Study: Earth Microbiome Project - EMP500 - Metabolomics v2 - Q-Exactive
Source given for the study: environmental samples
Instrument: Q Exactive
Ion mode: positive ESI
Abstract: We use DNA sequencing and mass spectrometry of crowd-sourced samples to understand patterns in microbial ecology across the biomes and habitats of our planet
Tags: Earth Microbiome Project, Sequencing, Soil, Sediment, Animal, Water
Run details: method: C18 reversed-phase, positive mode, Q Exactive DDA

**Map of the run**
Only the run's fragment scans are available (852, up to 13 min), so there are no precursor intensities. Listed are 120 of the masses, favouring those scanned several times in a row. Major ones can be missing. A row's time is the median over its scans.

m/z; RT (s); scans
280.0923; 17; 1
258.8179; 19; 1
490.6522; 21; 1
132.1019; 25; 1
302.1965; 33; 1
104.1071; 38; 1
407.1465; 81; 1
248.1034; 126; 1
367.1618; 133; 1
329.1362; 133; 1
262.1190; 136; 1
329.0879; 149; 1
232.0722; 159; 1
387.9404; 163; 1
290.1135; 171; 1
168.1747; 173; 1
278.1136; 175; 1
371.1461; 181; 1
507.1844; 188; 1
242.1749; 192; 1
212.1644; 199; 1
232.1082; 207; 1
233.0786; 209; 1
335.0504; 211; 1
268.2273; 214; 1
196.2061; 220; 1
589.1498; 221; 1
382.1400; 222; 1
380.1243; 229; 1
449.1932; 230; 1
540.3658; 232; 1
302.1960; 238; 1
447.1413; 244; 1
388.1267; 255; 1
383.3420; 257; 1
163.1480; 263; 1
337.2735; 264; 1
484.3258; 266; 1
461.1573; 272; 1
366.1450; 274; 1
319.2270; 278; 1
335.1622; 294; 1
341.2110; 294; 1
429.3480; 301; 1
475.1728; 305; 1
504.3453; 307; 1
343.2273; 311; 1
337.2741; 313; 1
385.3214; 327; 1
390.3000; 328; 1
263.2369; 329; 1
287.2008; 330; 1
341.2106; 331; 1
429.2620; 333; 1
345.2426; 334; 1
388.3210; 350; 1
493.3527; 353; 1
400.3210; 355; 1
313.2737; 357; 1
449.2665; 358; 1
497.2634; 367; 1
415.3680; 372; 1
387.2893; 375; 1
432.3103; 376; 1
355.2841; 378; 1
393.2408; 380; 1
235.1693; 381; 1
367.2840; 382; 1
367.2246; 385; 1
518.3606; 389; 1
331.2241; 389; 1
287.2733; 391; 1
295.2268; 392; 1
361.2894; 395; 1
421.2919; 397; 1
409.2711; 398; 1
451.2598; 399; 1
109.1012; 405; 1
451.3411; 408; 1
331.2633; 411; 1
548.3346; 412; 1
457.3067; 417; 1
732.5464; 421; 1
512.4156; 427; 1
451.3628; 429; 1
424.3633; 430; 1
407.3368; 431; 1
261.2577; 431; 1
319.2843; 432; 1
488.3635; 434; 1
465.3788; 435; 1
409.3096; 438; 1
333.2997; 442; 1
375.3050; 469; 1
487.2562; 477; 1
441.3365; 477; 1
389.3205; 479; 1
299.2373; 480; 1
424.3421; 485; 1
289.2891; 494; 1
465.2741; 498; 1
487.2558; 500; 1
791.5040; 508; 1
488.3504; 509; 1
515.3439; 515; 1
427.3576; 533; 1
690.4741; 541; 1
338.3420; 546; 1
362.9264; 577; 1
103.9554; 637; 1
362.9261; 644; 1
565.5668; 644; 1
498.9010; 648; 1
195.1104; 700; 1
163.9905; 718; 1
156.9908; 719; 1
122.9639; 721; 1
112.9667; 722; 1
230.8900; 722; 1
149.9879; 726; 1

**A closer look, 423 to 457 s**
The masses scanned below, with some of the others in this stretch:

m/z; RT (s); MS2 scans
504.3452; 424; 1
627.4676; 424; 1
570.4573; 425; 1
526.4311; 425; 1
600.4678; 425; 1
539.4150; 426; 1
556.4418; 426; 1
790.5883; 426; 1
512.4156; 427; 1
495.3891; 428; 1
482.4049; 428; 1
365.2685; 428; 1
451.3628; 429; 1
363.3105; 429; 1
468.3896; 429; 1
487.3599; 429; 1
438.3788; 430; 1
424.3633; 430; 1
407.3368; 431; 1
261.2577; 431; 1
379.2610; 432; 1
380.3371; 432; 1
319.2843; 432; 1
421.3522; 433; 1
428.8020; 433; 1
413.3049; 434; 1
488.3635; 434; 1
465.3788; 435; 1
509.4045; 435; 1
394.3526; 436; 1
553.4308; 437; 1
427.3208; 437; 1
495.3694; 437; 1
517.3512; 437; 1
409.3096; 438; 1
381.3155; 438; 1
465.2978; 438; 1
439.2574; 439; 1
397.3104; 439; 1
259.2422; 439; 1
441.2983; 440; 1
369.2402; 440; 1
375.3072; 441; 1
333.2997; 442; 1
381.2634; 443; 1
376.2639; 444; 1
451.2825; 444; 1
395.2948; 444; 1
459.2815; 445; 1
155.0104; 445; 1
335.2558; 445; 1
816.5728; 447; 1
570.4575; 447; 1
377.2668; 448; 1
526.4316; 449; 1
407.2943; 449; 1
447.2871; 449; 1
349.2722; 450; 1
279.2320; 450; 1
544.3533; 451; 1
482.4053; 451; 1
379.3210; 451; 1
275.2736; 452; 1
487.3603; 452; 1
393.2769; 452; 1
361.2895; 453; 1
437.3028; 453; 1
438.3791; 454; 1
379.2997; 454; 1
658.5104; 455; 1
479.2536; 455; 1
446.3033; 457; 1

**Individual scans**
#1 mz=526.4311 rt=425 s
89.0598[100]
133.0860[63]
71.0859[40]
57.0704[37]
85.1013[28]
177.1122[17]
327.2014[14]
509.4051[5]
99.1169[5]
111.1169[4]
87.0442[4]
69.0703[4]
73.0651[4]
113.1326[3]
[M+NH4]+ of C27H56O8; a weak lead is CCCCCCCCCCCCCOCCOCCOCCOCCOCCOCCOCCO or something close to it. Estimated probability 0.69. Class: Organooxygen compounds.
Annotated peaks: 57.0704: C4H9+ | 71.0859: C5H11+ | 85.1013: C6H13+ | 87.0442: C4H7O2+ | 99.1169: C7H15+ | 111.1169: C8H15+ | 327.2014: C14H31O8+ (C13H29N lost) | 509.4051: C27H57O8+ (NH3 lost)

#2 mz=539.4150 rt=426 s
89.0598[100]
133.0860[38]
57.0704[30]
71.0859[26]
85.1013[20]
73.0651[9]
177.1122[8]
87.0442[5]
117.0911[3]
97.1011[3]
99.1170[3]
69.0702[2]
[M+H]+ of C28H58O9; probably Octaethylene glycol monododecyl ether, CCCCCCCCCCCCOCCOCCOCCOCCOCCOCCOCCOCCO or a near isomer. Estimated probability 0.72. Class: Organooxygen compounds.
Annotated peaks: 57.0704: C4H9+ | 71.0859: C5H11+ | 73.0651: C4H9O+ | 85.1013: C6H13+ | 87.0442: C4H7O2+ | 89.0598: C4H9O2+ | 133.0860: C6H13O3+ | 177.1122: C8H17O4+

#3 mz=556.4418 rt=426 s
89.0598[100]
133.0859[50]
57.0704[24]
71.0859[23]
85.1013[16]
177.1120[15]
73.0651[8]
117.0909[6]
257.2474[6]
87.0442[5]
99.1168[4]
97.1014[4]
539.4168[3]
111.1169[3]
Appears at about the same time as scan 2, and together they fit one molecule, C28H58O9, as [M+H]+ there and [M+NH4]+ here. [M+NH4]+ of C28H58O9; probably Octaethylene glycol monododecyl ether, CCCCCCCCCCCCOCCOCCOCCOCCOCCOCCOCCOCCO or a near isomer. Estimated probability 0.74. Class: Organooxygen compounds.
Annotated peaks: 57.0704: C4H9+ | 71.0859: C5H11+ | 73.0651: C4H9O+ | 85.1013: C6H13+ | 87.0442: C4H7O2+ | 89.0598: C4H9O2+ | 97.1014: C7H13+ | 99.1168: C7H15+ | 117.0909: C6H13O2+ | 133.0859: C6H13O3+ | 177.1120: C8H17O4+ | 257.2474: C16H33O2+

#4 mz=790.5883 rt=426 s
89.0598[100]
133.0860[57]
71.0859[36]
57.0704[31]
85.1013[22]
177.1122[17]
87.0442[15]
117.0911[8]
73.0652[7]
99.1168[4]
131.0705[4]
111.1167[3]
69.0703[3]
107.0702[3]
Ion C39H84NO14+, likely [M+NH4]+ of C39H80O14; structure open. Estimated probability 0.90. Class: Organooxygen compounds.
Annotated peaks: 57.0704: C4H9+ | 71.0859: C5H11+ | 73.0652: C4H9O+ | 85.1013: C6H13+ | 87.0442: C4H7O2+ | 89.0598: C4H9O2+ | 117.0911: C6H13O2+ | 133.0860: C6H13O3+ | 177.1122: C8H17O4+
Ranked candidates for C39H80O14 [M+NH4]+: CCCCCCCCCCCCCOCCOCCOCCOCCOCCOCCOCCOCCOCCOCCOCCOCCOCCO: 0.26 | CC(C)CCCCCCCCCCOCCOCCOCCOCCOCCOCCOCCOCCOCCOCCOCCOCCOCCO: 0.05 | none of these: 0.69

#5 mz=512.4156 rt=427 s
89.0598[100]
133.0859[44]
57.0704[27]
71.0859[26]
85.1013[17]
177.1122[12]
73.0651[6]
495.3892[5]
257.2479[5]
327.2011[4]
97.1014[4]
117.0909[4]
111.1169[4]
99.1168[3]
[M+NH4]+ of C26H54O8; a weak lead is Dodecylheptaglycol, CCCCCCCCCCCCOCCOCCOCCOCCOCCOCCOCCO or something close to it. Estimated probability 0.54. Class: Organooxygen compounds.
Annotated peaks: 57.0704: C4H9+ | 71.0859: C5H11+ | 73.0651: C4H9O+ | 85.1013: C6H13+ | 89.0598: C4H9O2+ | 97.1014: C7H13+ | 133.0859: C6H13O3+ | 177.1122: C8H17O4+ | 257.2479: C16H33O2+ | 327.2011: C14H31O8+ (C12H27N lost) | 495.3892: C26H55O8+ (NH3 lost)

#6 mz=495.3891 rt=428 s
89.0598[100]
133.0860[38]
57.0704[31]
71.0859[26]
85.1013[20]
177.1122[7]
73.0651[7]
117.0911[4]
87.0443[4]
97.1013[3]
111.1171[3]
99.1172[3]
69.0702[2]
Appears at about the same time as scan 5, and the two masses fit one molecule, C26H54O8, as [M+NH4]+ there and [M+H]+ here. [M+H]+ of C26H54O8; a weak lead is Dodecylheptaglycol, CCCCCCCCCCCCOCCOCCOCCOCCOCCOCCOCCO or something close to it. Estimated probability 0.51. Class: Organooxygen compounds.
Annotated peaks: 57.0704: C4H9+ | 71.0859: C5H11+ | 73.0651: C4H9O+ | 85.1013: C6H13+ | 89.0598: C4H9O2+ | 133.0860: C6H13O3+ | 177.1122: C8H17O4+

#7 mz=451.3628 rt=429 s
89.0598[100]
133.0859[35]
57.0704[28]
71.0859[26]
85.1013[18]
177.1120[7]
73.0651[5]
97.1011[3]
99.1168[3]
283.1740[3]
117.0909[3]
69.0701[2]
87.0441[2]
[M+H]+ of C24H50O7; a weak lead is Hexaethylene glycol monododecyl ether, CCCCCCCCCCCCOCCOCCOCCOCCOCCOCCO or something close to it. Estimated probability 0.56. Class: Organooxygen compounds.
Annotated peaks: 57.0704: C4H9+ | 71.0859: C5H11+ | 73.0651: C4H9O+ | 85.1013: C6H13+

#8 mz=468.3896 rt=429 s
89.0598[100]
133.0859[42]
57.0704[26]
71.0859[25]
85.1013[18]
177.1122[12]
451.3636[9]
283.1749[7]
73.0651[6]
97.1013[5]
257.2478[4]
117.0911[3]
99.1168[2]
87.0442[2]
Elutes with scan 7, and the two masses fit one molecule, C24H50O7, as [M+H]+ there and [M+NH4]+ here. [M+NH4]+ of C24H50O7; a weak lead is Hexaethylene glycol monododecyl ether, CCCCCCCCCCCCOCCOCCOCCOCCOCCOCCO or something close to it. Estimated probability 0.57. Class: Organooxygen compounds.
Annotated peaks: 57.0704: C4H9+ | 71.0859: C5H11+ | 73.0651: C4H9O+ | 85.1013: C6H13+ | 97.1013: C7H13+ | 257.2478: C16H33O2+ | 283.1749: C12H27O7+ (C12H27N lost) | 451.3636: C24H51O7+ (NH3 lost)

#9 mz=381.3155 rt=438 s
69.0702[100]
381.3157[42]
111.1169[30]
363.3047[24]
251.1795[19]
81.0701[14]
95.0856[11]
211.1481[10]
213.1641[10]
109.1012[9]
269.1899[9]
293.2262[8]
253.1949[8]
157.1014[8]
The ion is C27H41O+. Estimated probability 1.00.
Annotated peaks: 69.0702: C5H9+ | 81.0701: C6H9+ | 95.0856: C7H11+ | 109.1012: C8H13+ | 111.1169: C8H15+ | 157.1014: C12H13+ | 211.1481: C16H19+ (C11H22O lost) | 213.1641: C16H21+ (C11H20O lost) | 251.1795: C19H23+ (C8H18O lost) | 253.1949: C19H25+ (C8H16O lost) | 269.1899: C19H25O+ (C8H16 lost) | 293.2262: C22H29+ (C5H12O lost) | 363.3047: C27H39+ (H2O lost) | 381.3157: precursor

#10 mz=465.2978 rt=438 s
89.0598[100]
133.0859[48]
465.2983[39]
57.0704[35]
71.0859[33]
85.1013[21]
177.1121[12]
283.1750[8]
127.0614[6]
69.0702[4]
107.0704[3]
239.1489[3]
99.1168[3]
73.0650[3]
The ion is C28H42NaO4+. Another ion of the same compound would help confirm this. Estimated probability 0.96.
Annotated peaks: 57.0704: C4H9+ | 69.0702: C5H9+ | 71.0859: C5H11+ | 85.1013: C6H13+ | 465.2983: precursor

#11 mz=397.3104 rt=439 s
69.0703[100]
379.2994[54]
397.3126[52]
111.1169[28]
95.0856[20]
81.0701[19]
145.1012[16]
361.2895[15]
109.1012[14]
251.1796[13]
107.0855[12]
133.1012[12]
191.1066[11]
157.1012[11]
The ion is C27H41O2+. Estimated probability 1.00. Class: Steroids and steroid derivatives.
Annotated peaks: 69.0703: C5H9+ | 81.0701: C6H9+ | 95.0856: C7H11+ | 107.0855: C8H11+ | 109.1012: C8H13+ | 111.1169: C8H15+ | 133.1012: C10H13+ | 145.1012: C11H13+ | 157.1012: C12H13+ | 191.1066: C12H15O2+ | 251.1796: C19H23+ (C8H18O2 lost) | 361.2895: C27H37+ (2 H2O lost) | 379.2994: C27H39O+ (H2O lost) | 397.3126: precursor

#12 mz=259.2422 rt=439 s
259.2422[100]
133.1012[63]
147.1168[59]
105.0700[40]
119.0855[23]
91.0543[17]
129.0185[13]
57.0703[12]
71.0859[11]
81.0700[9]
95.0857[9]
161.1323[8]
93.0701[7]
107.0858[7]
The ion is C19H31+. Estimated probability 0.95.
Annotated peaks: 57.0703: C4H9+ | 71.0859: C5H11+ (C14H20 lost) | 81.0700: C6H9+ (C13H22 lost) | 91.0543: C7H7+ (C12H24 lost) | 93.0701: C7H9+ (C12H22 lost) | 95.0857: C7H11+ (C12H20 lost) | 105.0700: C8H9+ (C11H22 lost) | 107.0858: C8H11+ (C11H20 lost) | 119.0855: C9H11+ (C10H20 lost) | 133.1012: C10H13+ (C9H18 lost) | 147.1168: C11H15+ (C8H16 lost) | 161.1323: C12H17+ (C7H14 lost) | 259.2422: precursor

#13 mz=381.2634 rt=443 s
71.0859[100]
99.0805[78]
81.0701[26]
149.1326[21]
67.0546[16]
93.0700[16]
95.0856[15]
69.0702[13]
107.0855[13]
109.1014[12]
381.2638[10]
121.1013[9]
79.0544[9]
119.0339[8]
The ion is C22H37O5+. Estimated probability 0.99.
Annotated peaks: 67.0546: C5H7+ | 69.0702: C5H9+ | 71.0859: C5H11+ | 79.0544: C6H7+ | 81.0701: C6H9+ | 93.0700: C7H9+ | 95.0856: C7H11+ | 99.0805: C6H11O+ | 107.0855: C8H11+ | 109.1014: C8H13+ | 119.0339: C4H7O4+ | 149.1326: C11H17+ | 381.2638: precursor

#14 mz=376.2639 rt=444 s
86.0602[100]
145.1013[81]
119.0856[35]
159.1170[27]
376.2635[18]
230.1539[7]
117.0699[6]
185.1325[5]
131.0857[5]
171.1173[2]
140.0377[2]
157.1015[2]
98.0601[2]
Tentative composition C26H34NO+. Estimated probability 0.58.
Annotated peaks: 86.0602: C4H8NO+ | 117.0699: C9H9+ | 119.0856: C9H11+ | 131.0857: C10H11+ | 145.1013: C11H13+ | 159.1170: C12H15+ | 185.1325: C14H17+ (C12H17NO lost) | 230.1539: C15H20NO+ (C11H14 lost) | 376.2635: precursor

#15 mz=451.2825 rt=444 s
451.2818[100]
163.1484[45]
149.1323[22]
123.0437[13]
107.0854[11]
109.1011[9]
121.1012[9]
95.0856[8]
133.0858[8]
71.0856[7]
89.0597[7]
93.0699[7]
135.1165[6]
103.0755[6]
Tentative composition C27H40NaO4+. Another ion of the same compound would help confirm this. Estimated probability 0.64.
Annotated peaks: 71.0856: C5H11+ | 93.0699: C7H9+ | 95.0856: C7H11+ | 103.0755: C5H11O2+ | 107.0854: C8H11+ | 109.1011: C8H13+ | 123.0437: C7H7O2+ | 135.1165: C10H15+ | 149.1323: C11H17+ | 163.1484: C12H19+ | 451.2818: precursor

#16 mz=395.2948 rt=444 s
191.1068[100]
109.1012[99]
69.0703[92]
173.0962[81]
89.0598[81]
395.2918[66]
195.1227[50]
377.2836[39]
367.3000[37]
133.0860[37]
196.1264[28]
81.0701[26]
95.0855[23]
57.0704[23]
Mass differences fit H2O to 377.2836, CO to 367.3000. Small ions: 133.0860 C6H13O3+, 109.1012 C8H13+, 95.0855 C7H11+, 89.0598 C4H9O2+, 81.0701 C6H9+, 69.0703 C5H9+, 57.0704 C4H9+. Often a marker: 133.0860 (polyethylene glycol unit), 89.0598 (polyethylene glycol unit); isomers are possible.

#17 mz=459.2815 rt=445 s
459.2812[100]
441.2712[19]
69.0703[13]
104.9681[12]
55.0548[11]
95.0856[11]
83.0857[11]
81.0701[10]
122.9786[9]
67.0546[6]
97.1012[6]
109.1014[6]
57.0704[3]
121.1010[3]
Mass differences fit H2O to 441.2712. Small ions: 109.1014 C8H13+, 97.1012 C7H13+, 95.0856 C7H11+, 83.0857 C6H11+, 81.0701 C6H9+, 69.0703 C5H9+, 67.0546 C5H7+, 57.0704 C4H9+.

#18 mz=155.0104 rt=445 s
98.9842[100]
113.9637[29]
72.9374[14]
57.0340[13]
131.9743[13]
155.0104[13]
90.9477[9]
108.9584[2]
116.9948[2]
The ion is C3H8O5P+. Estimated probability 0.93.
Annotated peaks: 57.0340: C3H5O+ (H3PO4 lost) | 98.9842: H4O4P+ (C3H4O lost) | 155.0104: precursor

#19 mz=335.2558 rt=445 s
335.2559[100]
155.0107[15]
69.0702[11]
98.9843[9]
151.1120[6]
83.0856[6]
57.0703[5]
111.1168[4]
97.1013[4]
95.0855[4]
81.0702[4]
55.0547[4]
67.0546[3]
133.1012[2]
The ion is C19H36NaO3+. Another ion of the same compound would help confirm this. Estimated probability 0.95.
Annotated peaks: 55.0547: C4H7+ | 57.0703: C4H9+ | 67.0546: C5H7+ | 69.0702: C5H9+ | 81.0702: C6H9+ | 83.0856: C6H11+ | 95.0855: C7H11+ | 97.1013: C7H13+ | 111.1168: C8H15+ | 133.1012: C10H13+ | 151.1120: C10H15O+ | 335.2559: precursor

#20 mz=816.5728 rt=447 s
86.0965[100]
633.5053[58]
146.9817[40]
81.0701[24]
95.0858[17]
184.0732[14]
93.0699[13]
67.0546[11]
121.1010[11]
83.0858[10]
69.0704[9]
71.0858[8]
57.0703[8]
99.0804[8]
Small ions: 99.0804 C6H11O+, 95.0858 C7H11+, 93.0699 C7H9+, 86.0965 C5H12N+, 83.0858 C6H11+, 81.0701 C6H9+, 71.0858 C5H11+, 69.0704 C5H9+, 67.0546 C5H7+, 57.0703 C4H9+. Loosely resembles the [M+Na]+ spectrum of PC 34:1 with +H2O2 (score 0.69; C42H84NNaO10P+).

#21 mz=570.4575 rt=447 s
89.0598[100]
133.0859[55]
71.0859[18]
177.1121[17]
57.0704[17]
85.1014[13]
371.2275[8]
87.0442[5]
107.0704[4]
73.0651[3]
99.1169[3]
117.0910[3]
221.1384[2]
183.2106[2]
Ion C29H64NO9+, likely [M+NH4]+ of C29H60O9; structure open. Estimated probability 0.93.
Annotated peaks: 57.0704: C4H9+ | 71.0859: C5H11+ | 85.1014: C6H13+ | 87.0442: C4H7O2+ | 89.0598: C4H9O2+ | 133.0859: C6H13O3+ | 177.1121: C8H17O4+ | 371.2275: C16H35O9+ (C13H29N lost)
Ranked candidates for C29H60O9 [M+NH4]+: CCCCCCCCCCCC(C)OCCOCCOCCOCCOCCOCCOCCOCCO: 0.26 | CCCCCCCCCCCCCOCCOCCOCCOCCOCCOCCOCCOCCO: 0.14 | CCCCCCCCCCC(CC)OCCOCCOCCOCCOCCOCCOCCOCCO (in silico): 0.04 | CCCCCCC(CCCCCC)OCCOCCOCCOCCOCCOCCOCCOCCO (in silico): 0.03 | none of these: 0.53

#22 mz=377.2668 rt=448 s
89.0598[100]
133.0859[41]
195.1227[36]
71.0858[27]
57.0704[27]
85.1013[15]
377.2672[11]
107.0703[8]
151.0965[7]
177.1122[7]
Small ions: 151.0965 C6H15O4+, 133.0859 C6H13O3+, 107.0703 C4H11O3+, 89.0598 C4H9O2+, 85.1013 C6H13+, 71.0858 C5H11+, 57.0704 C4H9+. Often a marker: 133.0859 (polyethylene glycol unit), 89.0598 (polyethylene glycol unit); isomers are possible.

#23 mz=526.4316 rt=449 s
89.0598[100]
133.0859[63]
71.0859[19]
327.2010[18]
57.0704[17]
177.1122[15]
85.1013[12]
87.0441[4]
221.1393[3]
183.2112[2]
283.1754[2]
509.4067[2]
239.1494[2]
[M+NH4]+ of C27H56O8; a weak lead is CCCCCCCCCCCCCOCCOCCOCCOCCOCCOCCOCCO or something close to it. Estimated probability 0.70.
Annotated peaks: 57.0704: C4H9+ | 71.0859: C5H11+ | 85.1013: C6H13+ | 327.2010: C14H31O8+ (C13H29N lost)

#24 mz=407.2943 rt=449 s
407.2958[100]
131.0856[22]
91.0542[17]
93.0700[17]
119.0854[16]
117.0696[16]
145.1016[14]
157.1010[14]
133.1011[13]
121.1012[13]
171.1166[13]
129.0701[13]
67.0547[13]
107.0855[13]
Tentative composition C28H39O2+. Another ion of the same compound would help confirm this. Estimated probability 0.88.
Annotated peaks: 67.0547: C5H7+ | 91.0542: C7H7+ | 93.0700: C7H9+ | 107.0855: C8H11+ | 117.0696: C9H9+ | 119.0854: C9H11+ | 129.0701: C10H9+ | 131.0856: C10H11+ | 133.1011: C10H13+ | 145.1016: C11H13+ | 157.1010: C12H13+ | 171.1166: C13H15+ | 407.2958: precursor

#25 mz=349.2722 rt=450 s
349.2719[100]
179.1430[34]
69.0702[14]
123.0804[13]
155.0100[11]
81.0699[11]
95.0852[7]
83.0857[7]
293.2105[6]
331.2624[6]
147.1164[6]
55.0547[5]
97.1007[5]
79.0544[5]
Ion C22H37O3+, likely [M+H]+ of C22H36O3; structure open. Estimated probability 0.86.
Annotated peaks: 55.0547: C4H7+ | 69.0702: C5H9+ | 79.0544: C6H7+ | 81.0699: C6H9+ | 83.0857: C6H11+ | 95.0852: C7H11+ | 97.1007: C7H13+ | 123.0804: C8H11O+ | 147.1164: C11H15+ | 179.1430: C12H19O+ (C10H18O2 lost) | 293.2105: C18H29O3+ (C4H8 lost) | 331.2624: C22H35O2+ (H2O lost) | 349.2719: precursor
Ranked candidates for C22H36O3 [M+H]+: 12,15-Epoxy-13,14-dimethyleicosa-10,12,14-trienoic acid, CCCCCc1oc(C=CCCCCCCCCC(=O)O)c(C)c1C: 0.54 | none of these: 0.46

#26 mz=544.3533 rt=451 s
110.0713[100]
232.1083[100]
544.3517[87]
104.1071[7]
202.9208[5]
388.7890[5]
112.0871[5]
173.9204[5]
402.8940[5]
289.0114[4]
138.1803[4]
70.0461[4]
Small ions: 110.0713 C5H8N3+, 104.1071 C5H14NO+. Often a marker: 110.0713 (histidine immonium); isomers are possible. Candidate ion formulas, none certain: C34H46N3O3+ 0.40.

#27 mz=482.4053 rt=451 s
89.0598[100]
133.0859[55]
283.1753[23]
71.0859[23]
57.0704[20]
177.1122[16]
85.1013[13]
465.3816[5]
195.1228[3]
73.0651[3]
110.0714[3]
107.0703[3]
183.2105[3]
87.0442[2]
Ion C25H56NO7+, likely [M+NH4]+ of C25H52O7; structure open. Estimated probability 0.89.
Annotated peaks: 57.0704: C4H9+ | 71.0859: C5H11+ | 85.1013: C6H13+ | 283.1753: C12H27O7+ (C13H29N lost)
Ranked candidates for C25H52O7 [M+NH4]+: CCCCCCCCCCCCCOCCOCCOCCOCCOCCOCCO: 0.28 | CCCCCCCCCCCC(C)OCCOCCOCCOCCOCCOCCO (in silico): 0.06 | none of these: 0.66

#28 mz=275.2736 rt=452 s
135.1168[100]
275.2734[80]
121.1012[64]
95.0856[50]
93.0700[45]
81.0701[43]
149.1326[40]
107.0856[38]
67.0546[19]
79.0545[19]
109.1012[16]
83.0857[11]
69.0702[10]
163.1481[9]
The ion is C20H35+. Estimated probability 1.00.
Annotated peaks: 67.0546: C5H7+ | 69.0702: C5H9+ | 79.0545: C6H7+ (C14H28 lost) | 81.0701: C6H9+ (C14H26 lost) | 83.0857: C6H11+ (C14H24 lost) | 93.0700: C7H9+ (C13H26 lost) | 95.0856: C7H11+ (C13H24 lost) | 107.0856: C8H11+ (C12H24 lost) | 109.1012: C8H13+ (C12H22 lost) | 135.1168: C10H15+ (C10H20 lost) | 149.1326: C11H17+ (C9H18 lost) | 163.1481: C12H19+ (C8H16 lost) | 275.2734: precursor

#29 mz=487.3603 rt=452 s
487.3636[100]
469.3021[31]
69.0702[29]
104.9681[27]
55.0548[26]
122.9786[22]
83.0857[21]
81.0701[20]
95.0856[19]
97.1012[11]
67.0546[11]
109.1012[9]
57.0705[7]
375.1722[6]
Comes out with scan 27, and together they fit one molecule, C25H52O7, as [M+NH4]+ there and [M+Na]+ here. Going by this scan only: Small ions: 109.1012 C8H13+, 97.1012 C7H13+, 95.0856 C7H11+, 83.0857 C6H11+, 81.0701 C6H9+, 69.0702 C5H9+, 67.0546 C5H7+, 55.0548 C4H7+.

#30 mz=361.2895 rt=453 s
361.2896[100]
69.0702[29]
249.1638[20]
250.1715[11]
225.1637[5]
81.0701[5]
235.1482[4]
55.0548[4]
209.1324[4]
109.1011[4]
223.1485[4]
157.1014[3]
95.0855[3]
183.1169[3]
Tentative composition C27H37+. Estimated probability 0.78.
Annotated peaks: 55.0548: C4H7+ | 69.0702: C5H9+ | 81.0701: C6H9+ | 95.0855: C7H11+ | 109.1011: C8H13+ | 157.1014: C12H13+ | 183.1169: C14H15+ (C13H22 lost) | 209.1324: C16H17+ (C11H20 lost) | 223.1485: C17H19+ (C10H18 lost) | 225.1637: C17H21+ (C10H16 lost) | 235.1482: C18H19+ (C9H18 lost) | 249.1638: C19H21+ (C8H16 lost) | 250.1715: C19H22+• | 361.2896: precursor

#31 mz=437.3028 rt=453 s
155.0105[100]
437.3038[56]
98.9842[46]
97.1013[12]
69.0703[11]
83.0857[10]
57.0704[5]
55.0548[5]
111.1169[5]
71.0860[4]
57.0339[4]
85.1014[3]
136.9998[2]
A weak lead: LPA O-19:1, C22H45O6P, [M+H]+. Estimated probability 0.61.
Annotated peaks: 55.0548: C4H7+ | 57.0339: C3H5O+ | 57.0704: C4H9+ | 69.0703: C5H9+ | 71.0860: C5H11+ | 83.0857: C6H11+ | 97.1013: C7H13+ | 98.9842: H4O4P+ | 111.1169: C8H15+ | 155.0105: C3H8O5P+ | 437.3038: precursor

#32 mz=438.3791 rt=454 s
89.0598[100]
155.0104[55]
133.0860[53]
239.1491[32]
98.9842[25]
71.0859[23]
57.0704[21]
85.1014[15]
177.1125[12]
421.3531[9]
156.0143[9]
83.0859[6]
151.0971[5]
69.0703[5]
Ion C23H52NO6+, likely [M+NH4]+ of C23H48O6; structure open. Estimated probability 0.74. Class: Organooxygen compounds.
Annotated peaks: 57.0704: C4H9+ | 69.0703: C5H9+ | 71.0859: C5H11+ | 83.0859: C6H11+ | 85.1014: C6H13+ | 151.0971: C6H15O4+ | 239.1491: C10H23O6+ (C13H29N lost) | 421.3531: C23H49O6+ (NH3 lost)
Ranked candidates for C23H48O6 [M+NH4]+: 2-[2-[2-[2-(2-tridecoxyethoxy)ethoxy]ethoxy]ethoxy]ethanol, CCCCCCCCCCCCCOCCOCCOCCOCCOCCO: 0.39 | CCCCCCCCC(CCCC)OCCOCCOCCOCCOCCO: 0.05 | CCCCCCCC(CCCCC)OCCOCCOCCOCCOCCO: 0.03 | none of these: 0.53

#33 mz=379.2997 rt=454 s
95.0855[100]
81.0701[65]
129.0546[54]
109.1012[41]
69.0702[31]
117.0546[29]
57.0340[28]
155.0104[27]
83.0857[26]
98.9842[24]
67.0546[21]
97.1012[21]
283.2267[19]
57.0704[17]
Tentative composition C27H39O+. This scan alone may not settle the call. Estimated probability 0.77.
Annotated peaks: 57.0340: C3H5O+ | 57.0704: C4H9+ | 67.0546: C5H7+ | 69.0702: C5H9+ | 81.0701: C6H9+ | 83.0857: C6H11+ | 95.0855: C7H11+ | 97.1012: C7H13+ | 109.1012: C8H13+

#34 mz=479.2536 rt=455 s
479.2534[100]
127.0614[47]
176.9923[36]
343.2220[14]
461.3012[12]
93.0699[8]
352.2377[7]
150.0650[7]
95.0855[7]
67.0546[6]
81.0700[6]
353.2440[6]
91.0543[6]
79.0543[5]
Small ions: 95.0855 C7H11+, 93.0699 C7H9+, 91.0543 C7H7+, 81.0700 C6H9+, 79.0543 C6H7+, 67.0546 C5H7+.

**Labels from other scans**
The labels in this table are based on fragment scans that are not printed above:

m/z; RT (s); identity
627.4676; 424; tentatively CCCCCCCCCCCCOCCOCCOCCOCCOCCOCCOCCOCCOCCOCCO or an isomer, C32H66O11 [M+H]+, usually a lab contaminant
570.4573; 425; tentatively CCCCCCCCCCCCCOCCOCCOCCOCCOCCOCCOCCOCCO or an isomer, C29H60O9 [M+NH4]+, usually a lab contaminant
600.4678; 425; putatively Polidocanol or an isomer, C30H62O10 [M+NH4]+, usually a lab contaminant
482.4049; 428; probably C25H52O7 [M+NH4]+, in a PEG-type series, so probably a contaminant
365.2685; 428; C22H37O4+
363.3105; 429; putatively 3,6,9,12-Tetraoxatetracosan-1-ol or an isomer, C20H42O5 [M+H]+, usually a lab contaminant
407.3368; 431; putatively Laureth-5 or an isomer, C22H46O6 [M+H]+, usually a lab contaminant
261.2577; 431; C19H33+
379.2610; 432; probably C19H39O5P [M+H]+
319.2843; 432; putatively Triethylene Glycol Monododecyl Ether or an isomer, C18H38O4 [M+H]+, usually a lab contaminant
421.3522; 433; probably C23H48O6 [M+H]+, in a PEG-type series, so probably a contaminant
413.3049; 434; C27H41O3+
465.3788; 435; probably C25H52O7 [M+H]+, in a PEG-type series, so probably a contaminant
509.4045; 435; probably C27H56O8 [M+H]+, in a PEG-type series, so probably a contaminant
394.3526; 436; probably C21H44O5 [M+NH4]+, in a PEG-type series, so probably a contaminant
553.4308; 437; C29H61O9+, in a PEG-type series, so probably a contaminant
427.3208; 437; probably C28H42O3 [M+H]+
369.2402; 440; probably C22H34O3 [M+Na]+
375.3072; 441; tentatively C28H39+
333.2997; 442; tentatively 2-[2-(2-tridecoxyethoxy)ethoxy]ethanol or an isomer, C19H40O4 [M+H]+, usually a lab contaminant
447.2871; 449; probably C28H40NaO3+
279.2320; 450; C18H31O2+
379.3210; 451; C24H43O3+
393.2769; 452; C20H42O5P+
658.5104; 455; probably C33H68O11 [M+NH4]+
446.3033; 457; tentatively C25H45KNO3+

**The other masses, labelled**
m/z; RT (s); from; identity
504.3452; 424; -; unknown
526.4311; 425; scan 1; tentatively CCCCCCCCCCCCCOCCOCCOCCOCCOCCOCCOCCO or an isomer, C27H56O8 [M+NH4]+, usually a lab contaminant
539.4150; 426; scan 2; likely Octaethylene glycol monododecyl ether or an isomer, C28H58O9 [M+H]+, usually a lab contaminant
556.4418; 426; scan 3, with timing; probably [M+NH4]+ of the molecule that gives 539.4150 (likely Octaethylene glycol monododecyl ether or an isomer), usually a lab contaminant
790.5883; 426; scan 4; probably C39H80O14 [M+NH4]+
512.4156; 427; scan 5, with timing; probably [M+NH4]+ of the molecule that gives 495.3891 (tentatively Dodecylheptaglycol or an isomer), usually a lab contaminant
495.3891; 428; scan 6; tentatively Dodecylheptaglycol or an isomer, C26H54O8 [M+H]+, usually a lab contaminant
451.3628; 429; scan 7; tentatively Hexaethylene glycol monododecyl ether or an isomer, C24H50O7 [M+H]+, usually a lab contaminant
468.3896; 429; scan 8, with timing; probably [M+NH4]+ of the molecule that gives 451.3628 (tentatively Hexaethylene glycol monododecyl ether or an isomer), usually a lab contaminant
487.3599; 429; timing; probably [M+Na]+ of the molecule that gives 482.4049 (C25H52O7), in a PEG-type series, so probably a contaminant
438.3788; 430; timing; probably [M+NH4]+ of the molecule that gives 421.3522 (C23H48O6), in a PEG-type series, so probably a contaminant
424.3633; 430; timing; probably [M+NH4]+ of the molecule that gives 407.3368 (putatively Laureth-5 or an isomer), usually a lab contaminant
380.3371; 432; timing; probably [M+NH4]+ of the molecule that gives 363.3105 (putatively 3,6,9,12-Tetraoxatetracosan-1-ol or an isomer), usually a lab contaminant
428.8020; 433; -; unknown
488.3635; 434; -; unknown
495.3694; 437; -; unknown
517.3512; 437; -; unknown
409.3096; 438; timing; probably [M+H-H2O]+ of the molecule that gives 427.3208 (C28H42O3)
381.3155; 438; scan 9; C27H41O+
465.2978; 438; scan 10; probably C28H42NaO4+
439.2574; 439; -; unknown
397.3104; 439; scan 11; C27H41O2+
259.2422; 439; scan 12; C19H31+
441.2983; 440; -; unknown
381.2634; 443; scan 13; C22H37O5+
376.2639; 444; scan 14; tentatively C26H34NO+
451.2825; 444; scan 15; tentatively C27H40NaO4+
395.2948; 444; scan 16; unknown
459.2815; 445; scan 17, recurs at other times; unknown (perhaps background, or a peak's tail)
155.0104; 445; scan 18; C3H8O5P+
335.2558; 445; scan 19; probably C19H36NaO3+
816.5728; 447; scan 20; unknown
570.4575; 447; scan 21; probably C29H60O9 [M+NH4]+, in a PEG-type series, so probably a contaminant
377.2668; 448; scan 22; unknown
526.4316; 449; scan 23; tentatively CCCCCCCCCCCCCOCCOCCOCCOCCOCCOCCOCCO or an isomer, C27H56O8 [M+NH4]+, usually a lab contaminant
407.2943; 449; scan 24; tentatively C28H39O2+
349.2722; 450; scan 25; probably C22H36O3 [M+H]+
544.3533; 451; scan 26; unknown
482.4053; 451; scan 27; probably C25H52O7 [M+NH4]+, in a PEG-type series, so probably a contaminant
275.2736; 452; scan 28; C20H35+
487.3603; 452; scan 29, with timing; probably [M+Na]+ of the molecule that gives 482.4053 (C25H52O7), in a PEG-type series, so probably a contaminant
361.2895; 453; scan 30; tentatively C27H37+
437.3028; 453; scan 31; tentatively LPA O-19:1, C22H45O6P [M+H]+
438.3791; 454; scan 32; probably C23H48O6 [M+NH4]+, in a PEG-type series, so probably a contaminant
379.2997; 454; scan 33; tentatively C27H39O+
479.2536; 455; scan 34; unknown

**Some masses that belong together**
- At 426 s, 2 masses probably come from one molecule, likely Octaethylene glycol monododecyl ether or an isomer (C28H58O9), usually a lab contaminant: 539.4150 [M+H]+ and 556.4418 [M+NH4]+.
- At 428 s, 2 masses probably come from one molecule, tentatively Dodecylheptaglycol or an isomer (C26H54O8), usually a lab contaminant: 495.3891 [M+H]+ and 512.4156 [M+NH4]+.
- At 428 s, 2 masses probably come from one molecule, C25H52O7, in a PEG-type series, so probably a contaminant: 482.4049 [M+NH4]+ and 487.3599 [M+Na]+.
- At 429 s, 2 masses probably come from one molecule, tentatively Hexaethylene glycol monododecyl ether or an isomer (C24H50O7), usually a lab contaminant: 451.3628 [M+H]+ and 468.3896 [M+NH4]+.
- At 429 s, 2 masses probably come from one molecule, putatively 3,6,9,12-Tetraoxatetracosan-1-ol or an isomer (C20H42O5), usually a lab contaminant: 363.3105 [M+H]+ and 380.3371 [M+NH4]+.
- At 431 s, 2 masses probably come from one molecule, putatively Laureth-5 or an isomer (C22H46O6), usually a lab contaminant: 407.3368 [M+H]+ and 424.3633 [M+NH4]+.
- At 433 s, 2 masses probably come from one molecule, C23H48O6, in a PEG-type series, so probably a contaminant: 421.3522 [M+H]+ and 438.3788 [M+NH4]+.
- At 437 s, 2 masses probably come from one molecule, C28H42O3: 427.3208 [M+H]+ and 409.3096 [M+H-H2O]+.
- At 451 s, 2 masses probably come from one molecule, C25H52O7, in a PEG-type series, so probably a contaminant: 482.4053 [M+NH4]+ and 487.3603 [M+Na]+.